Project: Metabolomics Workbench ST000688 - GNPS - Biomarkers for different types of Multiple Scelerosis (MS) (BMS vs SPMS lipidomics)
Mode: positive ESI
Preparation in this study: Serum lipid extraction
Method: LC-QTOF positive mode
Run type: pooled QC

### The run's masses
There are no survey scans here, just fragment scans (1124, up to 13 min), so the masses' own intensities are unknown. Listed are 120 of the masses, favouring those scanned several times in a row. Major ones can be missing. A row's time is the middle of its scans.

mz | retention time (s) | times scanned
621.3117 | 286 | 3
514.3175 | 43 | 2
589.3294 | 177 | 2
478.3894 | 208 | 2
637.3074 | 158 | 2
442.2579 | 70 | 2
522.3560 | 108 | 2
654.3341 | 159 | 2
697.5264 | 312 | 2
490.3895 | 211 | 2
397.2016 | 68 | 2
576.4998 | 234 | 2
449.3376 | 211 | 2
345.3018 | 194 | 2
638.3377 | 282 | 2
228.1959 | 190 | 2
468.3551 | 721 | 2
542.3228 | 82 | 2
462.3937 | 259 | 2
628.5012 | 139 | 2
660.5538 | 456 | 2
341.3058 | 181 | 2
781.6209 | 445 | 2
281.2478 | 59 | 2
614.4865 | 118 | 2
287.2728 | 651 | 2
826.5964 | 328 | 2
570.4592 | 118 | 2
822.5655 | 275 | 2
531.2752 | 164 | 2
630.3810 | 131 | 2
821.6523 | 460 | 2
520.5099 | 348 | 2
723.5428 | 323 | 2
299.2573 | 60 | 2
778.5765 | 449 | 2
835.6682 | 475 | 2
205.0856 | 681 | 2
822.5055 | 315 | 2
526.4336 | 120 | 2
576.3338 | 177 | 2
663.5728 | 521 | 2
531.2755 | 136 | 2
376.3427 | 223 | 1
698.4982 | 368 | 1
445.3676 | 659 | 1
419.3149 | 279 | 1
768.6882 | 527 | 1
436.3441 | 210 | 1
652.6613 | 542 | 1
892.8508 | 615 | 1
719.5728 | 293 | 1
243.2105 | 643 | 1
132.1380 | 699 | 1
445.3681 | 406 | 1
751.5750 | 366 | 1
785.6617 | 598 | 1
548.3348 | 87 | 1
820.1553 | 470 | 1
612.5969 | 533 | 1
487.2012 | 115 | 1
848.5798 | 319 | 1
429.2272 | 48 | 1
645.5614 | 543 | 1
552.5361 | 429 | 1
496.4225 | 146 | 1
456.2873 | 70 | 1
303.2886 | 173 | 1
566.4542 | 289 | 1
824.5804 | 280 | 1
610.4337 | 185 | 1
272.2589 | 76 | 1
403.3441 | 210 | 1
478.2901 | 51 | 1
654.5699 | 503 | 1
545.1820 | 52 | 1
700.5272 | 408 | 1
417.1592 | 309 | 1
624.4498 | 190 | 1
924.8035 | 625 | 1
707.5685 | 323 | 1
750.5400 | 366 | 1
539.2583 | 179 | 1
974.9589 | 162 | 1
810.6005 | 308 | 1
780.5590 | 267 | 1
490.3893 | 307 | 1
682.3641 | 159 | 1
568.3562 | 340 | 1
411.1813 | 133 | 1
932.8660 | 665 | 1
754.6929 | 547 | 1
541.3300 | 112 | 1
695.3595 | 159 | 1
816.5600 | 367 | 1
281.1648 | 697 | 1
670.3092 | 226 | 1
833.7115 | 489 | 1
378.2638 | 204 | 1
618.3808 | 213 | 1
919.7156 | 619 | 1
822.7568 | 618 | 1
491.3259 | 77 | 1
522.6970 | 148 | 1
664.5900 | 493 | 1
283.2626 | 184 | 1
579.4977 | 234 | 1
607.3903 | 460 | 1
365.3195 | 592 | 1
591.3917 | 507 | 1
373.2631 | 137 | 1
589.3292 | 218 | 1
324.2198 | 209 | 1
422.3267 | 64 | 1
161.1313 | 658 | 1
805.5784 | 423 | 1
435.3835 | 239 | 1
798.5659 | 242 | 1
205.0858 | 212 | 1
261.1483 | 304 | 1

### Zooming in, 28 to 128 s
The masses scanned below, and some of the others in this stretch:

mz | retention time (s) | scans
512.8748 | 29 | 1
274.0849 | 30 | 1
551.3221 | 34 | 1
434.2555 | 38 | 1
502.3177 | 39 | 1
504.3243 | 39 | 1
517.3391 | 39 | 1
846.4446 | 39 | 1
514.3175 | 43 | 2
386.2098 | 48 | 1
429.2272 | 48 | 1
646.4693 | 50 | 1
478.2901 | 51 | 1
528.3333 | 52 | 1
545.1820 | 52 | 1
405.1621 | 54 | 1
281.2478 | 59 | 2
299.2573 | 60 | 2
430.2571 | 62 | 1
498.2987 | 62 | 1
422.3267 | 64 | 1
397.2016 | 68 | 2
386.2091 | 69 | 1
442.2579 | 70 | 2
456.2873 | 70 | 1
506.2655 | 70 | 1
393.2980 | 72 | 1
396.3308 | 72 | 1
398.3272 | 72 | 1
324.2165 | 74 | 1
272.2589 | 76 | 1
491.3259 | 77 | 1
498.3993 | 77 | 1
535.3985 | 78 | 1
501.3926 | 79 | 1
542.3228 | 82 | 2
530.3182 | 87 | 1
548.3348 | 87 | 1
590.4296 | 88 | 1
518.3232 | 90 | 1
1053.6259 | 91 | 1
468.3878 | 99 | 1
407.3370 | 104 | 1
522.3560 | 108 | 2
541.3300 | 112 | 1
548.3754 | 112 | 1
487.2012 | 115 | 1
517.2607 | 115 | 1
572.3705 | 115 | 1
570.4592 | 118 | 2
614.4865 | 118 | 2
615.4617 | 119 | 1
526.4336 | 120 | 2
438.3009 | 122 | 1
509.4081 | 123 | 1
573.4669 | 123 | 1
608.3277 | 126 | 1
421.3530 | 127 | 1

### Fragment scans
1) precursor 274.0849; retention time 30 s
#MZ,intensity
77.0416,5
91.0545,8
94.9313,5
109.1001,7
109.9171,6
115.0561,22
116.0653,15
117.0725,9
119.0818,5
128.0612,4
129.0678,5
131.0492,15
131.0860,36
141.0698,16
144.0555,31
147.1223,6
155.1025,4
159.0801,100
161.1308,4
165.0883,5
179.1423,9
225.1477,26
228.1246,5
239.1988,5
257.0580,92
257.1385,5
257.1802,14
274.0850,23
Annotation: Candidate ion formulas, none certain: C10H16N3O4S+ 0.35; C10H13FN3O5+ 0.13. Precursor loses NH3 to 257.0580. Fragments with one fitting formula: 141.0698 C11H9+, 131.0860 C10H11+, 91.0545 C7H7+.

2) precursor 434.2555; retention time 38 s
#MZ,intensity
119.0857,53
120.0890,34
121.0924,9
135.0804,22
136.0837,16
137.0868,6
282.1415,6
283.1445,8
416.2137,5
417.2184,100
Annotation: Fragments with one fitting formula: 119.0857 C9H11+.

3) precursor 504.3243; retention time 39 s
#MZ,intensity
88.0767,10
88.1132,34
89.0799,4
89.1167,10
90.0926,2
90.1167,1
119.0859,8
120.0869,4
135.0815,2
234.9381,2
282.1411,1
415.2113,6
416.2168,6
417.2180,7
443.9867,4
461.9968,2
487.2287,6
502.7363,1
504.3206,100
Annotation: Fragments with one fitting formula: 119.0859 C9H11+, 88.0767 C4H10NO+.

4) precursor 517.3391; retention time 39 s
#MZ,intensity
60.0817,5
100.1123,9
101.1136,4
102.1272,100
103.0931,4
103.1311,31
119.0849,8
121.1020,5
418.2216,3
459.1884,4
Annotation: Fragments with one fitting formula: 121.1020 C9H13+, 119.0849 C9H11+, 102.1272 C6H16N+, 100.1123 C6H14N+.

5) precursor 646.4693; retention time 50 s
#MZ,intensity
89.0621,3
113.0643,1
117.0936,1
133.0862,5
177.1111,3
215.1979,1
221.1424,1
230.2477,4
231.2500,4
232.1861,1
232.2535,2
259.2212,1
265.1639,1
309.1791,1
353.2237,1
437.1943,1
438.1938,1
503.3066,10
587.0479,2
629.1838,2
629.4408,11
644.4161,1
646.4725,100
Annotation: Candidate ion formulas, none certain: C35H68NO7S+ 0.13. Precursor loses NH3 to 629.4408. Fragments with one fitting formula: 133.0862 C6H13O3+. Often a marker: 133.0862 (polyethylene glycol unit); isomers are possible.

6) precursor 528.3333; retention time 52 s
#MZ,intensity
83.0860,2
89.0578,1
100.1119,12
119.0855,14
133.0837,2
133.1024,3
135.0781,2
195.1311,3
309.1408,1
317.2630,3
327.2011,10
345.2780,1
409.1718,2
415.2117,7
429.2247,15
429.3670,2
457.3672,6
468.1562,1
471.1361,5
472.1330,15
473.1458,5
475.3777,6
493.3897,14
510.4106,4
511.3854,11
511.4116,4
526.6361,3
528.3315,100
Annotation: Fragments with one fitting formula: 119.0855 C9H11+, 100.1119 C6H14N+, 83.0860 C6H11+.

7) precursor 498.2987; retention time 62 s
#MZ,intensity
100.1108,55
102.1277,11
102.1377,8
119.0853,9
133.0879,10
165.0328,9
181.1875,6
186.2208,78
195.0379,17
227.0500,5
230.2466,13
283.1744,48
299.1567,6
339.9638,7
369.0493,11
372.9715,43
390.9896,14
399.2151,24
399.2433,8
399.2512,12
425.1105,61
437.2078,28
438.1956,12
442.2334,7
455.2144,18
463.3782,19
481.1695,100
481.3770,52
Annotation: Fragments with one fitting formula: 119.0853 C9H11+, 102.1277 C6H16N+.

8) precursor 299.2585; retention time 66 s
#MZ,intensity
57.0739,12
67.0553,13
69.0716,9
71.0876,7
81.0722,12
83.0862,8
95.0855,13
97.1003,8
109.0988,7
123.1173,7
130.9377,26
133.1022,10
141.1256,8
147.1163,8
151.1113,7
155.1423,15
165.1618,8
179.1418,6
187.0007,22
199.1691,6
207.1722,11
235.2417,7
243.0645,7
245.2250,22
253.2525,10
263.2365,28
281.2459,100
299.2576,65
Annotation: Ion C18H35O3+, likely [M+H]+ of C18H34O3; structure open.
Annotated peaks:
- 83.0862 C6H11+
- 95.0855 C7H11+
- 97.1003 C7H13+
- 123.1173 C9H15+ (C9H20O3 lost)
- 147.1163 C11H15+
- 151.1113 C10H15O+
- 155.1423 C10H19O+ (C8H16O2 lost)
- 199.1691 C12H23O2+ (C6H12O lost)
- 235.2417 C17H31+ (CH2O2 + H2O lost)
- 245.2250 C18H29+ (3 H2O lost)
- 253.2525 C17H33O+ (CH2O2 lost)
- 263.2365 C18H31O+ (2 H2O lost)
- 281.2459 C18H33O2+ (H2O lost)
- 299.2576 C18H35O3+ precursor
Ranked candidates for C18H34O3 [M+H]+:
- 10-Oxooctadecanoic acid, CCCCCCCCC(=O)CCCCCCCCC(=O)O (0.16)
- FA 18:1+1O, CCCCCCCCC1OC1CCCCCCCC(=O)O (0.07)
- 9-Oxooctadecanoic acid, CCCCCCCCCC(=O)CCCCCCCC(=O)O (0.04)
- 8-oxo-octadecanoic acid, CCCCCCCCCCC(=O)CCCCCCC(=O)O (0.04)
- other (0.69)

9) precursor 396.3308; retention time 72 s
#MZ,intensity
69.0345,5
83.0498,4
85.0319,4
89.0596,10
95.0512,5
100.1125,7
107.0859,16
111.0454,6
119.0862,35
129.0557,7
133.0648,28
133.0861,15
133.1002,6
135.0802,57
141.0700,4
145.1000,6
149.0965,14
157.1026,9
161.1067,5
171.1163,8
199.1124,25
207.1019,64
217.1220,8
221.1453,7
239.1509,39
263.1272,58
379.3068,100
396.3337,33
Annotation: Ion C20H46NO6+, likely [M+NH4]+ of C20H42O6; structure open.
Annotated peaks:
- 69.0345 C4H5O+
- 83.0498 C5H7O+
- 89.0596 C4H9O2+
- 107.0859 C8H11+
- 119.0862 C9H11+
- 133.0648 C9H9O+
- 133.0861 C6H13O3+
- 133.1002 C10H13+
- 135.0802 C9H11O+
- 145.1000 C11H13+
- 149.0965 C10H13O+
- 171.1163 C13H15+
- 379.3068 C20H43O6+ (NH3 lost)
- 396.3337 C20H46NO6+ precursor
Ranked candidates for C20H42O6 [M+NH4]+:
- 2-[2-[2-[2-(2-decoxyethoxy)ethoxy]ethoxy]ethoxy]ethanol, CCCCCCCCCCOCCOCCOCCOCCOCCO (0.47)
- other (0.53)

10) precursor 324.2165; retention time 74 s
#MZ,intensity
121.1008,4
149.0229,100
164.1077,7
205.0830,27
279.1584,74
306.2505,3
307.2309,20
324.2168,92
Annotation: Candidate ion formulas, none certain: C18H30NO4+ 0.66. If right, neutral C18H29NO4, [M+H]+. Assuming C18H30NO4+: fragments: 279.1584 C16H23O4+, 164.1077 C10H14NO+, 149.0229 C8H5O3+, 121.1008 C9H13+. Precursor loses C2H7N to 279.1584.

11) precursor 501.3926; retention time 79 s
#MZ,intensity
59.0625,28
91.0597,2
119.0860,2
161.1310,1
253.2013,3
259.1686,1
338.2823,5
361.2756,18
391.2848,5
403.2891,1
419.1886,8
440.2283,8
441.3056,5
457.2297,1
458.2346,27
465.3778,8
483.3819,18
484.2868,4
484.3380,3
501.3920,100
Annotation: Precursor loses H2O to 483.3819. Fragments with one fitting formula: 119.0860 C9H11+.

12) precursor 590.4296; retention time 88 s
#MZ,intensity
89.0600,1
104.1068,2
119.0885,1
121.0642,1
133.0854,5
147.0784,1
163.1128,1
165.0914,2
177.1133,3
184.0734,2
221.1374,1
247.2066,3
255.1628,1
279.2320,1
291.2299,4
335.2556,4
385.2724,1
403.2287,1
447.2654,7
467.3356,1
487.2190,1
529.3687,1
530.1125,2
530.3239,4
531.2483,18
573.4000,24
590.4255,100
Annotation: Precursor loses NH3 to 573.4000. Fragments with one fitting formula: 104.1068 C5H14NO+, 89.0600 C4H9O2+.

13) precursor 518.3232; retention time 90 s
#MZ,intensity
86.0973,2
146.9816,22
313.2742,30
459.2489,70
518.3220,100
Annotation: Tentatively the lipid LPC 16:0 (C24H50NO7P, [M+Na]+).
Annotated peaks:
- 146.9816 C2H5NaO4P+
- 313.2742 C19H37O3+
- 459.2489 C21H41NaO7P+ (C3H9N lost)
- 518.3220 C24H50NNaO7P+ precursor

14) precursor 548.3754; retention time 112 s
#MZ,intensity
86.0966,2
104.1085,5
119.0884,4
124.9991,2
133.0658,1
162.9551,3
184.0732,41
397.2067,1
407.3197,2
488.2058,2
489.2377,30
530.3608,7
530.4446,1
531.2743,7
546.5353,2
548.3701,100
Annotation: Ion formula probably C28H55NO7P+. A better scan would help confirm this.
Annotated peaks:
- 86.0966 C5H12N+
- 124.9991 C2H6O4P+
- 184.0732 C5H15NO4P+
- 530.3608 C28H53NO6P+ (H2O lost)
- 548.3701 C28H55NO7P+ precursor

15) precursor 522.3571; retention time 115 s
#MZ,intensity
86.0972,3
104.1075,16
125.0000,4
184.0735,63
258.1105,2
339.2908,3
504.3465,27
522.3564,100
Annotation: lysophosphatidylcholine; LPC 18:1; C26H52NO7P; [M+H]+. Double-bond position and branching are not determined.
Annotated peaks:
- 86.0972 C5H12N+
- 104.1075 C5H14NO+
- 125.0000 C2H6O4P+
- 184.0735 C5H15NO4P+
- 339.2908 C21H39O3+ (C5H14NO4P lost)
- 504.3465 C26H51NO6P+ (H2O lost)
- 522.3564 C26H53NO7P+ precursor

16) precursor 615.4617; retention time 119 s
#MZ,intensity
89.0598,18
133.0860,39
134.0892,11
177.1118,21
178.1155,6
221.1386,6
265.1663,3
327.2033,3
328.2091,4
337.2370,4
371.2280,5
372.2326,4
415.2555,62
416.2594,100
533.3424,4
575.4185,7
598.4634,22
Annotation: Ion formula C36H64NaO6+; adduct and structure open. This ion alone may not settle the call.

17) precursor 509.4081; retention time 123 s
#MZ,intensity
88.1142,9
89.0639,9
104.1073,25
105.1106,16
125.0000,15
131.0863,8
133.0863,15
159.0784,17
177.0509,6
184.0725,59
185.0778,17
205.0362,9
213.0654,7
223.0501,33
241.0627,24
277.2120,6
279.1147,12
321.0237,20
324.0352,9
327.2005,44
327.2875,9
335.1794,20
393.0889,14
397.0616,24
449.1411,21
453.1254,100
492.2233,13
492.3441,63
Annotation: Fragments with one fitting formula: 133.0863 C6H13O3+, 131.0863 C10H11+, 104.1073 C5H14NO+. Often a marker: 133.0863 (polyethylene glycol unit), 104.1073 (choline); isomers are possible.

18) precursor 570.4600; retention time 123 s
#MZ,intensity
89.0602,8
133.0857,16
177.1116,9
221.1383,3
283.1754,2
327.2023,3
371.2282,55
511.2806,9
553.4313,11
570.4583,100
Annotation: Ion C29H64NO9+, likely [M+NH4]+ of C29H60O9; structure open.
Annotated peaks:
- 89.0602 C4H9O2+
- 133.0857 C6H13O3+
- 177.1116 C8H17O4+
- 221.1383 C10H21O5+
- 327.2023 C14H31O8+
- 371.2282 C16H35O9+ (C13H29N lost)
- 553.4313 C29H61O9+ (NH3 lost)
- 570.4583 C29H64NO9+ precursor
Ranked candidates for C29H60O9 [M+NH4]+:
- CCCCCCCCCCCC(C)OCCOCCOCCOCCOCCOCCOCCOCCO (0.23)
- CCCCCCCCCCCCCOCCOCCOCCOCCOCCOCCOCCOCCO (0.06)
- CCCCCCC(CCCCCC)OCCOCCOCCOCCOCCOCCOCCOCCO (in silico) (0.03)
- other (0.68)

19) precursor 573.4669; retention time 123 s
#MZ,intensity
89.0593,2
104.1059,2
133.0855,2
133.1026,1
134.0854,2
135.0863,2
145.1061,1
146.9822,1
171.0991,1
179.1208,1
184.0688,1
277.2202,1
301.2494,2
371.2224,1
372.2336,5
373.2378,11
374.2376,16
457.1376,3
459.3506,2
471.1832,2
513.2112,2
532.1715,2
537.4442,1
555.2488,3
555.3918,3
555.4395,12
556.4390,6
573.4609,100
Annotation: Precursor loses NH3 to 556.4390. Fragments with one fitting formula: 104.1059 C5H14NO+, 89.0593 C4H9O2+.

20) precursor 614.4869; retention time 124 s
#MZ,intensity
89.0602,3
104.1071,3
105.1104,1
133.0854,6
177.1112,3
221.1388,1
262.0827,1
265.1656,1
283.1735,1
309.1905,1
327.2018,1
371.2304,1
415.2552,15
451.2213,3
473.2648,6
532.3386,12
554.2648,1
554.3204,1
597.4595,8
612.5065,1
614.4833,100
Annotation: Ion formula C31H68NO10+; adduct and structure open.
Annotated peaks:
- 89.0602 C4H9O2+
- 133.0854 C6H13O3+
- 177.1112 C8H17O4+
- 221.1388 C10H21O5+
- 265.1656 C12H25O6+
- 327.2018 C14H31O8+
- 415.2552 C18H39O10+ (C13H29N lost)
- 597.4595 C31H65O10+ (NH3 lost)
- 614.4833 C31H68NO10+ precursor

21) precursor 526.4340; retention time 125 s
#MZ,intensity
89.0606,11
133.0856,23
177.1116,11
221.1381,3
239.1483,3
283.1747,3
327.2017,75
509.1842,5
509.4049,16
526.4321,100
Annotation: Ion C27H60NO8+, likely [M+NH4]+ of C27H56O8; structure open.
Annotated peaks:
- 283.1747 C12H27O7+
- 327.2017 C14H31O8+ (C13H29N lost)
- 509.4049 C27H57O8+ (NH3 lost)
- 526.4321 C27H60NO8+ precursor

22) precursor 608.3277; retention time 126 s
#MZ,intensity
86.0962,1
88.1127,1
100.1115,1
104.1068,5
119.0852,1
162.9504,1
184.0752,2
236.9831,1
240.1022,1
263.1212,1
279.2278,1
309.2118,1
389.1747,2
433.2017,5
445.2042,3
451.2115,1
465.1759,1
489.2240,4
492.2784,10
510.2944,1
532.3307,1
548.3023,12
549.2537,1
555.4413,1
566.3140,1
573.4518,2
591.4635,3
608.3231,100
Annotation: Precursor loses C2H4O2 to 548.3023. Fragments with one fitting formula: 119.0852 C9H11+, 104.1068 C5H14NO+, 88.1127 C5H14N+, 86.0962 C5H12N+. Often a marker: 104.1068 (choline); isomers are possible.

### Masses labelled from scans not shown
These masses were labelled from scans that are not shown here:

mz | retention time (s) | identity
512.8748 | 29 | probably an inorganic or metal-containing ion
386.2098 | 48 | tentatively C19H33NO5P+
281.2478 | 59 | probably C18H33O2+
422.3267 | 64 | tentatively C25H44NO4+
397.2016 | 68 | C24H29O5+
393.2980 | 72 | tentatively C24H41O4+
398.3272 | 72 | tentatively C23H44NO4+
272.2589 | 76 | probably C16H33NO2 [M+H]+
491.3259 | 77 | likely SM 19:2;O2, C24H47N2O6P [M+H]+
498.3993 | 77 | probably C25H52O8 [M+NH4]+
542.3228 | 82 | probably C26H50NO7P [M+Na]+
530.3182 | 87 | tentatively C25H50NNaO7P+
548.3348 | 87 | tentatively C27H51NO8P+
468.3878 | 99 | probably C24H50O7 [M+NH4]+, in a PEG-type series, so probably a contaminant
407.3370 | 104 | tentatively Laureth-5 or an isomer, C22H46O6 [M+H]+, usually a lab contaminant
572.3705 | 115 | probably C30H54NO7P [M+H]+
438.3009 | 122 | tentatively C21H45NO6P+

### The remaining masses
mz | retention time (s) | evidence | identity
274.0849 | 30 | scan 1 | unknown
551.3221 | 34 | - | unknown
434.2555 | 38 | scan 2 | unknown
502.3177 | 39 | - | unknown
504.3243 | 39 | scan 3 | unknown
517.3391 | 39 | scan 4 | unknown
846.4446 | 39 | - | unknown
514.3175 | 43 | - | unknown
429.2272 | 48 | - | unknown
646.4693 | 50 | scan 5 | unknown
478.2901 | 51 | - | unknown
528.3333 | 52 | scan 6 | unknown
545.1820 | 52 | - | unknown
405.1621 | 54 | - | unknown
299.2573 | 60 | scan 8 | probably C18H34O3 [M+H]+
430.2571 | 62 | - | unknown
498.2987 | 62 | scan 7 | unknown
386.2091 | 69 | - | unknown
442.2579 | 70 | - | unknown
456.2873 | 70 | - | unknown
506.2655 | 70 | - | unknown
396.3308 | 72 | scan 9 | probably C20H42O6 [M+NH4]+
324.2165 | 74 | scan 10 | unknown
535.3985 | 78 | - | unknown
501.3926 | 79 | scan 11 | unknown
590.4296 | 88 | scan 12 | unknown
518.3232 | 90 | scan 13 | tentatively LPC 16:0, C24H50NO7P [M+Na]+
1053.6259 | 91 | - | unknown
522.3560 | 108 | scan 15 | LPC 18:1, C26H52NO7P [M+H]+
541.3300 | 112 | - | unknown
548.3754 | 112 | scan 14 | tentatively C28H55NO7P+
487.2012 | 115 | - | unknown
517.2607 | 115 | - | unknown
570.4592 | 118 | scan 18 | probably C29H60O9 [M+NH4]+, in a PEG-type series, so probably a contaminant
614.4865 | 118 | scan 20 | C31H68NO10+, in a PEG-type series, so probably a contaminant
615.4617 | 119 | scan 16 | probably C36H64NaO6+
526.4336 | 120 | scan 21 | probably C27H56O8 [M+NH4]+, in a PEG-type series, so probably a contaminant
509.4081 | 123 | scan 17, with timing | probably [M+H]+ of the molecule that gives 526.4336 (C27H56O8), in a PEG-type series, so probably a contaminant
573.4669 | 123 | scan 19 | unknown
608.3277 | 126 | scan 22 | unknown
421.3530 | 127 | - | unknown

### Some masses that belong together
- At 120 s, 2 masses probably come from one molecule, C27H56O8, in a PEG-type series, so probably a contaminant: 526.4336 [M+NH4]+ and 509.4081 [M+H]+.